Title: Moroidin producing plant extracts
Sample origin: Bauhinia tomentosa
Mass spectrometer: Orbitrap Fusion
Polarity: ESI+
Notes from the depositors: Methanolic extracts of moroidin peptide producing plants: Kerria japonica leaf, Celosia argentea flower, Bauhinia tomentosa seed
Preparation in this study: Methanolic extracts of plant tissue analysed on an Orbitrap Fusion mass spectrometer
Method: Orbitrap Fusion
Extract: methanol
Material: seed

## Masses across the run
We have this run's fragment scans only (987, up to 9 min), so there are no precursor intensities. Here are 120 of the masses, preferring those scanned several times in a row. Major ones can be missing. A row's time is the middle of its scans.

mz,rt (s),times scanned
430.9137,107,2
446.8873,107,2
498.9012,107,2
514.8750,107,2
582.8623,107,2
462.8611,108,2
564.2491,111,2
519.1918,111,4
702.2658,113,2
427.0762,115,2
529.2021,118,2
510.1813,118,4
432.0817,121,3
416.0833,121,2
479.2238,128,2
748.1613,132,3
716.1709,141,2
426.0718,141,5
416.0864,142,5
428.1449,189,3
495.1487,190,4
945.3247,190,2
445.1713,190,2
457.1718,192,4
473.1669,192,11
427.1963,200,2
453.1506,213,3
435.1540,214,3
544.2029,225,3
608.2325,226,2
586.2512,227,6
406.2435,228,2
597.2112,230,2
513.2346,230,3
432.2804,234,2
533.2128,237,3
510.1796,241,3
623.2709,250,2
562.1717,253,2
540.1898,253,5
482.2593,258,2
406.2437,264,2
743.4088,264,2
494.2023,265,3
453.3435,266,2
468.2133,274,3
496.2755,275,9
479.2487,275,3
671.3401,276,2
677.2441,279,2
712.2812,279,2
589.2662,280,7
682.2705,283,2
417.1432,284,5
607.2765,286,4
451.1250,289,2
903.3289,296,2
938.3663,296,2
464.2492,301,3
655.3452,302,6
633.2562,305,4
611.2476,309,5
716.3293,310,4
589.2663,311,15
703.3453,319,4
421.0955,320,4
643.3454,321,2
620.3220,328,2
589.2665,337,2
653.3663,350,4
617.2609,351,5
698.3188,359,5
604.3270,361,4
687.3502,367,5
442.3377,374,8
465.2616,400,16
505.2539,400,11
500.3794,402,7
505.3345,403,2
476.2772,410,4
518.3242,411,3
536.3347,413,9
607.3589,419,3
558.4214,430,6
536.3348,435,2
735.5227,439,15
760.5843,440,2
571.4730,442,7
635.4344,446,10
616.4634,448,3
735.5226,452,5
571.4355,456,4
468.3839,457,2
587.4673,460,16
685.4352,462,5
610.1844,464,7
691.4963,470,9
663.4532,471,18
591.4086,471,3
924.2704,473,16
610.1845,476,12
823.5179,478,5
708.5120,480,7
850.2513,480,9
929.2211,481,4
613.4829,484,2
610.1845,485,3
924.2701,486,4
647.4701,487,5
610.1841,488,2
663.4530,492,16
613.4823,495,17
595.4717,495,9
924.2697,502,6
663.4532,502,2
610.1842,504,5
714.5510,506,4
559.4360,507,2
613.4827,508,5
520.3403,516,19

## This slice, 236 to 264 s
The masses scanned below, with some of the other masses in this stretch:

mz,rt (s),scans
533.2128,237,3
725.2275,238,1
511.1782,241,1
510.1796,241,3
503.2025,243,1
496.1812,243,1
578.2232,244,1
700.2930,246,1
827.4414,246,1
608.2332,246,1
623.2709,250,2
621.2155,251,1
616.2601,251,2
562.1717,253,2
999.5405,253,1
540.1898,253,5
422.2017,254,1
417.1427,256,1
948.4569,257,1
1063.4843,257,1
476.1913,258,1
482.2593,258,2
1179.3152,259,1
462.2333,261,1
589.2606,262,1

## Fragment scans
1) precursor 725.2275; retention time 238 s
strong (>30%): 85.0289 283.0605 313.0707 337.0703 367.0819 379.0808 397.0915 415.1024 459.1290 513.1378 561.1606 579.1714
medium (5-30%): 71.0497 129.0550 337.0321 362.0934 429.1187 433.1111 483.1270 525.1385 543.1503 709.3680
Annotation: Ion C33H41O18+, likely [M+H]+ of C33H40O18; structure open. (p = 0.83). Class: Flavonoids.
Peaks:
m/z 71.0497 C4H7O+
m/z 85.0289 C4H5O2+
m/z 129.0550 C6H9O3+
m/z 283.0605 C16H11O5+
m/z 313.0707 C17H13O6+
m/z 337.0703 C19H13O6+
m/z 367.0819 C20H15O7+
m/z 379.0808 C21H15O7+
m/z 397.0915 C21H17O8+
m/z 415.1024 C21H19O9+
m/z 429.1187 C22H21O9+
m/z 459.1290 C23H23O10+
m/z 543.1503 C27H27O12+
m/z 561.1606 C27H29O13+
m/z 579.1714 C27H31O14+

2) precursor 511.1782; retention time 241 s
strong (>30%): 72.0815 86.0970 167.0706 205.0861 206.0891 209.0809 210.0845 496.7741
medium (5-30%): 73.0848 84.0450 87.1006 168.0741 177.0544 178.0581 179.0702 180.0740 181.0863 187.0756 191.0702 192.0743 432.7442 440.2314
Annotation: Fragments with one fitting formula: 167.0706 C9H11O3+, 86.0970 C5H12N+, 84.0450 C4H6NO+. Commonly read as 86.0970 (leucine or isoleucine immonium), 84.0450 (glutamate or glutamine fragment), though other structures fit. No formula scored well. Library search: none.

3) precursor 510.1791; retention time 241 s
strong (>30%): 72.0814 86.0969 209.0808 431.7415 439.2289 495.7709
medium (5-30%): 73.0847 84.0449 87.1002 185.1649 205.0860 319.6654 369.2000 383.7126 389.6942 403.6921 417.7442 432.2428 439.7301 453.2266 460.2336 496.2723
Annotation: Fragments with one fitting formula: 86.0969 C5H12N+, 84.0449 C4H6NO+. Commonly read as 86.0969 (leucine or isoleucine immonium), though other structures fit. No formula scored well. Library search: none.

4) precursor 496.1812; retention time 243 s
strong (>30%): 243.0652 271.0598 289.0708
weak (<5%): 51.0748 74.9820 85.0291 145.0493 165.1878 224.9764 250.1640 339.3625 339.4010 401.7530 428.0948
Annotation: Ion C23H30NO11+, likely [M+NH4]+ of C23H26O11; structure open. (p = 0.99). Class: Flavonoids.
Peaks:
m/z 243.0652 C14H11O4+
m/z 271.0598 C15H11O5+
m/z 289.0708 C15H13O6+

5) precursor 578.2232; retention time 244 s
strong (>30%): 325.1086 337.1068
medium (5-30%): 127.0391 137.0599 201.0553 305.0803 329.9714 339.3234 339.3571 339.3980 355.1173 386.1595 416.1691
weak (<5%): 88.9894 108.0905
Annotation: Ion formula C28H36NO12+; adduct and structure open. (p = 0.99). Class: 2-arylbenzofuran flavonoids.
Peaks:
m/z 127.0391 C6H7O3+
m/z 137.0599 C8H9O2+
m/z 201.0553 C12H9O3+
m/z 305.0803 C19H13O4+
m/z 337.1068 C20H17O5+
m/z 355.1173 C20H19O6+
m/z 386.1595 C21H24NO6+

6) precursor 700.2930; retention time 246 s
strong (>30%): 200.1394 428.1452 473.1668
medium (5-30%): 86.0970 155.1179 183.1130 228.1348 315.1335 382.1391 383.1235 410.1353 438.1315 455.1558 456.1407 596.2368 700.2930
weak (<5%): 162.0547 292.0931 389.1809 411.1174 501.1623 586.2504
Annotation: Tentative formulas, best first: C41H39FN5O5+, score 0.58. The first would be C41H38FN5O5 as [M+H]+. If C41H39FN5O5+: fragment formulas: 456.1407 C31H19FNO2+, 455.1558 C31H20FN2O+, 410.1353 C30H17FN+, 383.1235 C29H16F+, 382.1391 C20H20N3O5+, 315.1335 C17H19N2O4+, 292.0931 C13H14N3O5+, 200.1394 C9H18N3O2+, 183.1130 C9H15N2O2+, 162.0547 C9H8NO2+, 155.1179 C8H15N2O+, 86.0970 C5H12N+. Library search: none.

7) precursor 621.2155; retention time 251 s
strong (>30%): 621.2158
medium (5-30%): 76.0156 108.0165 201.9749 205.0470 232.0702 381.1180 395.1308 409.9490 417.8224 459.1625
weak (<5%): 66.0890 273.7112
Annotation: Ion C28H38NaO14+, likely [M+Na]+ of C28H38O14; structure open. (p = 0.93). Class: Lignan glycosides.
Peaks:
m/z 205.0470 C9H10NaO4+
m/z 232.0702 C11H13NaO4+•
m/z 381.1180 C18H21O9+
m/z 395.1308 C17H24NaO9+
m/z 459.1625 C22H28NaO9+
m/z 621.2158 precursor
Candidates for C28H38O14 [M+Na]+, with the chance of each:
COc1cc(C=CCO)cc(OC)c1OC(CO)C(O)c1cc(OC)c(OC2OC(CO)C(O)C(O)C2O)c(OC)c1: 0.44
COc1cc(C(O)C(COC2OC(CO)C(O)C(O)C2O)Oc2c(OC)cc(CC=CO)cc2OC)cc(OC)c1O: 0.04
COc1cc(OC(CO)C(O)c2cc(OC)c(OC3OC(CO)C(O)C(O)C3O)c(OC)c2)c(OC)cc1C=CCO: 0.04
not listed: 0.48

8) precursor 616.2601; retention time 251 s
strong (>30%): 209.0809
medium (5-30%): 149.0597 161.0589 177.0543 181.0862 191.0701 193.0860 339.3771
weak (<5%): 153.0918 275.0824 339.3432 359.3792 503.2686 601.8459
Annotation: Appears at about the same time as scan 7, and the two masses fit one molecule, C28H38O14, as [M+Na]+ there and [M+NH4]+ here. Tentatively COc1cc(C=CCO)cc(OC)c1OC(CO)C(O)c1cc(OC)c(OC2OC(CO)C(O)C(O)C2O)c(OC)c1 or a related isomer (C28H38O14, [M+NH4]+). (p = 0.52). Class: Lignan glycosides.
Peaks:
m/z 149.0597 C9H9O2+
m/z 161.0589 C10H9O2+
m/z 177.0543 C10H9O3+
m/z 181.0862 C10H13O3+
m/z 191.0701 C11H11O3+
m/z 193.0860 C11H13O3+
m/z 209.0809 C11H13O4+
Candidates for C28H38O14 [M+NH4]+, with the chance of each:
COc1cc(C=CCO)cc(OC)c1OC(CO)C(O)c1cc(OC)c(OC2OC(CO)C(O)C(O)C2O)c(OC)c1: 0.11
COc1cc(C(O)C(COC2OC(CO)C(O)C(O)C2O)Oc2c(OC)cc(C=CCO)cc2OC)cc(OC)c1O: 0.09
COc1cc(C(O)C(CO)Oc2c(OC)cc(C=CCOC3OC(CO)C(O)C(O)C3O)cc2OC)cc(OC)c1O: 0.04
COc1cc(C(O)C(COC2C(O)OC(CO)C(O)C2O)Oc2c(OC)cc(C=CCO)cc2OC)cc(OC)c1O: 0.03
not listed: 0.73

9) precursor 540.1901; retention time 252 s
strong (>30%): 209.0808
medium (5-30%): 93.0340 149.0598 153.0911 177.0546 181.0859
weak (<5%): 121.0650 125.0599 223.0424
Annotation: Tentative composition C25H34NO10S+. Another ion of the same compound would help confirm this. (p = 0.78).
Peaks:
m/z 93.0340 C6H5O+
m/z 149.0598 C9H9O2+
m/z 153.0911 C9H13O2+
m/z 177.0546 C10H9O3+
m/z 181.0859 C10H13O3+
m/z 209.0808 C11H13O4+
m/z 223.0424 C11H11O3S+

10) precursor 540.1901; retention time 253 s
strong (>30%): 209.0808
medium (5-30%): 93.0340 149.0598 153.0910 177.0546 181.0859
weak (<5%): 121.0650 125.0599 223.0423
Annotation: Tentative composition C25H34NO10S+. Another ion of the same compound would help confirm this. (p = 0.78).
Peaks:
m/z 93.0340 C6H5O+
m/z 149.0598 C9H9O2+
m/z 153.0910 C9H13O2+
m/z 177.0546 C10H9O3+
m/z 181.0859 C10H13O3+
m/z 209.0808 C11H13O4+
m/z 223.0423 C11H11O3S+

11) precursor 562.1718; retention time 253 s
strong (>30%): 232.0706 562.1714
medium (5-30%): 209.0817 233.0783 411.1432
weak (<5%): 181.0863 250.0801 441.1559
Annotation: Ion C25H33NNaO10S+, likely [M+Na]+ of C25H33NO10S; structure open. (p = 0.80).
Peaks:
m/z 209.0817 C11H13O4+
m/z 232.0706 C11H13NaO4+•
m/z 233.0783 C11H14NaO4+
m/z 411.1432 C23H23O7+
m/z 562.1714 precursor
Candidates for C25H33NO10S [M+Na]+, with the chance of each:
COc1cc(C(SCC(N)C(=O)O)C(CO)Oc2c(OC)cc(C=CCO)cc2OC)cc(OC)c1O (in silico): 0.15
not listed: 0.85

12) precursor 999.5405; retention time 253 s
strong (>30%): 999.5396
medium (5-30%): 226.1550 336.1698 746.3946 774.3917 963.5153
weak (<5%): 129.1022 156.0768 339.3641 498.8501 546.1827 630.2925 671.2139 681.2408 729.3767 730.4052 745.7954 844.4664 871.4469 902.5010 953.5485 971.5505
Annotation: Fragments with one fitting formula: 156.0768 C6H10N3O2+, 129.1022 C6H13N2O+. No formula scored well. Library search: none.

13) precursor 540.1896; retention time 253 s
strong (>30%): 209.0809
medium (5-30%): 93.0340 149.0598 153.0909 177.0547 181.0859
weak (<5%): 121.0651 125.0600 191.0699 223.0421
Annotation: Elutes with scan 11, and together they fit one molecule, C25H33NO10S, as [M+Na]+ there and [M+H]+ here. So this ion is probably C25H34NO10S+.
Peaks:
m/z 93.0340 C6H5O+
m/z 149.0598 C9H9O2+
m/z 153.0909 C9H13O2+
m/z 177.0547 C10H9O3+
m/z 181.0859 C10H13O3+
m/z 209.0809 C11H13O4+
m/z 223.0421 C11H11O3S+

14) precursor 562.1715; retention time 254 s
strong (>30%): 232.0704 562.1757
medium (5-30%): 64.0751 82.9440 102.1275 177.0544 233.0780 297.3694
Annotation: Ion C25H33NNaO10S+, likely [M+Na]+ of C25H33NO10S; structure open. (p = 0.78).
Peaks:
m/z 102.1275 C6H16N+
m/z 177.0544 C10H9O3+
m/z 232.0704 C11H13NaO4+•
m/z 233.0780 C11H14NaO4+
m/z 562.1757 precursor
Candidates for C25H33NO10S [M+Na]+, with the chance of each:
COc1cc(C(SCC(N)C(=O)O)C(CO)Oc2c(OC)cc(C=CCO)cc2OC)cc(OC)c1O (in silico): 0.15
not listed: 0.85

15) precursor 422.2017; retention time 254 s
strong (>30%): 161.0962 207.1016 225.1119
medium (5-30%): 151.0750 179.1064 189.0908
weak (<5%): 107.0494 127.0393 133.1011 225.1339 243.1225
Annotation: Ion C18H32NO10+, likely [M+NH4]+ of C18H28O10; structure open. (p = 0.98).
Peaks:
m/z 151.0750 C9H11O2+
m/z 161.0962 C11H13O+
m/z 179.1064 C11H15O2+
m/z 189.0908 C12H13O2+
m/z 207.1016 C12H15O3+
m/z 225.1119 C12H17O4+

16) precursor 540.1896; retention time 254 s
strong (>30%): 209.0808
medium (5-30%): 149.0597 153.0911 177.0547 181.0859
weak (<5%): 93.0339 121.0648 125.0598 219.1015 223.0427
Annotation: Elutes with scan 11, and the two masses fit one molecule, C25H33NO10S, as [M+Na]+ there and [M+H]+ here. The ion is then C25H34NO10S+.
Peaks:
m/z 93.0339 C6H5O+
m/z 149.0597 C9H9O2+
m/z 153.0911 C9H13O2+
m/z 177.0547 C10H9O3+
m/z 181.0859 C10H13O3+
m/z 209.0808 C11H13O4+
m/z 223.0427 C11H11O3S+

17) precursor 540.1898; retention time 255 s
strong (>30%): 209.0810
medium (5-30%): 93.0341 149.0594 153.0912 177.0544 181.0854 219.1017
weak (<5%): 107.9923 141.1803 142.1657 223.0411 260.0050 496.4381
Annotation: Comes out with scan 11, and the two masses fit one molecule, C25H33NO10S, as [M+Na]+ there and [M+H]+ here. So this ion is probably C25H34NO10S+.
Peaks:
m/z 93.0341 C6H5O+
m/z 149.0594 C9H9O2+
m/z 153.0912 C9H13O2+
m/z 177.0544 C10H9O3+
m/z 181.0854 C10H13O3+
m/z 209.0810 C11H13O4+
m/z 219.1017 C13H15O3+

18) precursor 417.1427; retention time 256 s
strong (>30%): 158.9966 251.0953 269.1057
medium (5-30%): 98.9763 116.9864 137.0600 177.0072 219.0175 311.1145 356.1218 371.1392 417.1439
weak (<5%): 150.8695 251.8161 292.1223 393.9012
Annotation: Likely metal adduct ion. (p = 0.65)

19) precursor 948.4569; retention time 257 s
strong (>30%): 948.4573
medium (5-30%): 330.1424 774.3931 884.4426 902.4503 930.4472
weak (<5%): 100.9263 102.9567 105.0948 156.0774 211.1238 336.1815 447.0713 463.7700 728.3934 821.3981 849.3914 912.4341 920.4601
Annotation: Tentative: Moroidin-QLLVWSSH (C45H61N11O12, [M+H]+), CC(C)CC1NC(=O)C(NC(=O)C2CCC(=O)N2)C(C(C)C)c2ccc3c4c([nH]c3c2)-n2cnc(c2)CC(C(=O)O)NC(=O)C(CO)NC(=O)C(CO)NC(=O)C(C4)NC(=O)C(C(C)C)NC1=O, or a close isomer.
Peaks:
m/z 156.0774 C6H10N3O2+
m/z 211.1238 C14H15N2+
m/z 330.1424 C13H16N9O2+
m/z 849.3914 C40H53N10O11+ loss of C5H9NO
m/z 884.4426 C44H58N11O9+ loss of CH2O2 + H2O
m/z 902.4503 C44H60N11O10+ loss of CH2O2
m/z 912.4341 C45H58N11O10+ loss of 2 H2O
m/z 930.4472 C45H60N11O11+ loss of H2O
m/z 948.4573 precursor

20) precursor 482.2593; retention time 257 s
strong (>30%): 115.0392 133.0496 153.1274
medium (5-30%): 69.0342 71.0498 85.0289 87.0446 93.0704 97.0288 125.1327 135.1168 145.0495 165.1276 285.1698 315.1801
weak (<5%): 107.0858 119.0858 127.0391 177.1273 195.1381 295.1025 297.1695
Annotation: Ion C21H40NO11+, likely [M+NH4]+ of C21H36O11; structure open. (p = 0.99).
Peaks:
m/z 69.0342 C4H5O+
m/z 71.0498 C4H7O+
m/z 85.0289 C4H5O2+
m/z 87.0446 C4H7O2+
m/z 93.0704 C7H9+
m/z 97.0288 C5H5O2+
m/z 107.0858 C8H11+
m/z 115.0392 C5H7O3+
m/z 125.1327 C9H17+
m/z 133.0496 C5H9O4+
m/z 135.1168 C10H15+
m/z 145.0495 C6H9O4+
m/z 153.1274 C10H17O+
m/z 165.1276 C11H17O+
m/z 177.1273 C12H17O+
m/z 285.1698 C15H25O5+
m/z 315.1801 C16H27O6+

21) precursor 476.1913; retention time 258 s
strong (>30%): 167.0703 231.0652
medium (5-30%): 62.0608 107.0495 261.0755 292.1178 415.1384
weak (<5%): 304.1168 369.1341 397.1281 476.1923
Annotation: Ion formula C24H30NO9+; adduct and structure open. (p = 0.97).
Peaks:
m/z 62.0608 C2H8NO+
m/z 107.0495 C7H7O+
m/z 167.0703 C9H11O3+
m/z 231.0652 C13H11O4+
m/z 261.0755 C14H13O5+
m/z 292.1178 C15H18NO5+
m/z 397.1281 C22H21O7+
m/z 415.1384 C22H23O8+ loss of C2H7NO
m/z 476.1923 precursor

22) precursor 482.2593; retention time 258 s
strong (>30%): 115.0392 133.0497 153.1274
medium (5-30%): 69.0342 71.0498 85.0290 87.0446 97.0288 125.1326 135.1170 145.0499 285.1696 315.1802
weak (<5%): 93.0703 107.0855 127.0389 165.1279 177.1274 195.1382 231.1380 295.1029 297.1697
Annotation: Ion C21H40NO11+, likely [M+NH4]+ of C21H36O11; structure open. (p = 0.99).
Peaks:
m/z 69.0342 C4H5O+
m/z 71.0498 C4H7O+
m/z 85.0290 C4H5O2+
m/z 87.0446 C4H7O2+
m/z 93.0703 C7H9+
m/z 97.0288 C5H5O2+
m/z 115.0392 C5H7O3+
m/z 125.1326 C9H17+
m/z 133.0497 C5H9O4+
m/z 135.1170 C10H15+
m/z 145.0499 C6H9O4+
m/z 153.1274 C10H17O+
m/z 165.1279 C11H17O+
m/z 177.1274 C12H17O+
m/z 195.1382 C12H19O2+
m/z 285.1696 C15H25O5+
m/z 295.1029 C11H19O9+
m/z 315.1802 C16H27O6+

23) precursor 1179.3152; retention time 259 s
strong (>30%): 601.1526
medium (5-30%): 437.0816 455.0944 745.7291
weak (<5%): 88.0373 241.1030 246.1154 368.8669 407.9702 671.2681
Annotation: Tentative composition C54H60NaO28+. Much of the strong signal is not assigned to this ion.

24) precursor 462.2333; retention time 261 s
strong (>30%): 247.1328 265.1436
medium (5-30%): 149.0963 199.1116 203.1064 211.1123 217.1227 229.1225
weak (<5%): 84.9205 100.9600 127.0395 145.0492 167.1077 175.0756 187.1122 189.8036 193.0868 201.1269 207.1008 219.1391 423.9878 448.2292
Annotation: Ion C21H36NO10+, likely [M+NH4]+ of C21H32O10; structure open. (p = 0.92). Class: Prenol lipids.
Peaks:
m/z 149.0963 C10H13O+
m/z 199.1116 C14H15O+
m/z 203.1064 C13H15O2+
m/z 211.1123 C15H15O+
m/z 217.1227 C14H17O2+
m/z 229.1225 C15H17O2+
m/z 247.1328 C15H19O3+
m/z 265.1436 C15H21O4+
Candidates for C21H32O10 [M+NH4]+, with the chance of each:
dihydrophaseic acid 4-O-glucoside, CC(C=CC1(O)C2(C)COC1(C)CC(OC1OC(CO)C(O)C(O)C1O)C2)=CC(=O)O: 0.42
CC1C2(OC3OC(CO)C(O)C(O)C3O)CC34CC(=O)OC3(CC(O)C4C)C1(C)CO2: 0.11
not listed: 0.47

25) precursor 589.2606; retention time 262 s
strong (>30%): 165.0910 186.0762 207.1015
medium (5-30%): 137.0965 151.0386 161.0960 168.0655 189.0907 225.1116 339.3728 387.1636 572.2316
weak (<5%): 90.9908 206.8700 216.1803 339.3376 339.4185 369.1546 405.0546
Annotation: Fragments with one fitting formula: 168.0655 C8H10NO3+, 151.0386 C8H7O3+, 137.0965 C9H13O+. No formula scored well. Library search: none.

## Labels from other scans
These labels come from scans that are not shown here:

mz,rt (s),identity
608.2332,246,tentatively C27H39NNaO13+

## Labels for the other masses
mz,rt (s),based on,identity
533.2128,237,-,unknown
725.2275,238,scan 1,probably C33H40O18 [M+H]+
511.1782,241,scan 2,unknown
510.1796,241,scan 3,unknown
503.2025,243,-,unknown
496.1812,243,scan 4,probably C23H26O11 [M+NH4]+
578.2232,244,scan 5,C28H36NO12+
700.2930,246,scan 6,unknown
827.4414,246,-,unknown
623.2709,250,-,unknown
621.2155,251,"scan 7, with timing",probably [M+Na]+ of the molecule that gives 616.2601 (C28H38O14)
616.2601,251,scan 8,"tentatively COc1cc(C=CCO)cc(OC)c1OC(CO)C(O)c1cc(OC)c(OC2OC(CO)C(O)C(O)C2O)c(OC)c1 or an isomer, C28H38O14 [M+NH4]+"
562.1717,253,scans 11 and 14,probably C25H33NO10S [M+Na]+
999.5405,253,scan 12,unknown
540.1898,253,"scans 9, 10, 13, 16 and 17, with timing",probably [M+H]+ of the molecule that gives 562.1717 (C25H33NO10S)
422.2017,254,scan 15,probably C18H28O10 [M+NH4]+
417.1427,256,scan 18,probably a metal adduct ion
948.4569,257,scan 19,"tentatively Moroidin-QLLVWSSH or an isomer, C45H61N11O12 [M+H]+"
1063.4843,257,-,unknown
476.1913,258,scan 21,C24H30NO9+
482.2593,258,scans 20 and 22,probably C21H36O11 [M+NH4]+
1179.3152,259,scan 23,tentatively C54H60NaO28+ (the spectrum may be mixed)
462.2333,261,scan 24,probably C21H32O10 [M+NH4]+
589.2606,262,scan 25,unknown

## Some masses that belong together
- At 251 s, 2 masses probably come from one molecule, tentatively COc1cc(C=CCO)cc(OC)c1OC(CO)C(O)c1cc(OC)c(OC2OC(CO)C(O)C(O)C2O)c(OC)c1 or an isomer (C28H38O14): 616.2601 [M+NH4]+ and 621.2155 [M+Na]+.
- At 253 s, 2 masses probably come from one molecule, C25H33NO10S: 562.1717 [M+Na]+ and 540.1898 [M+H]+.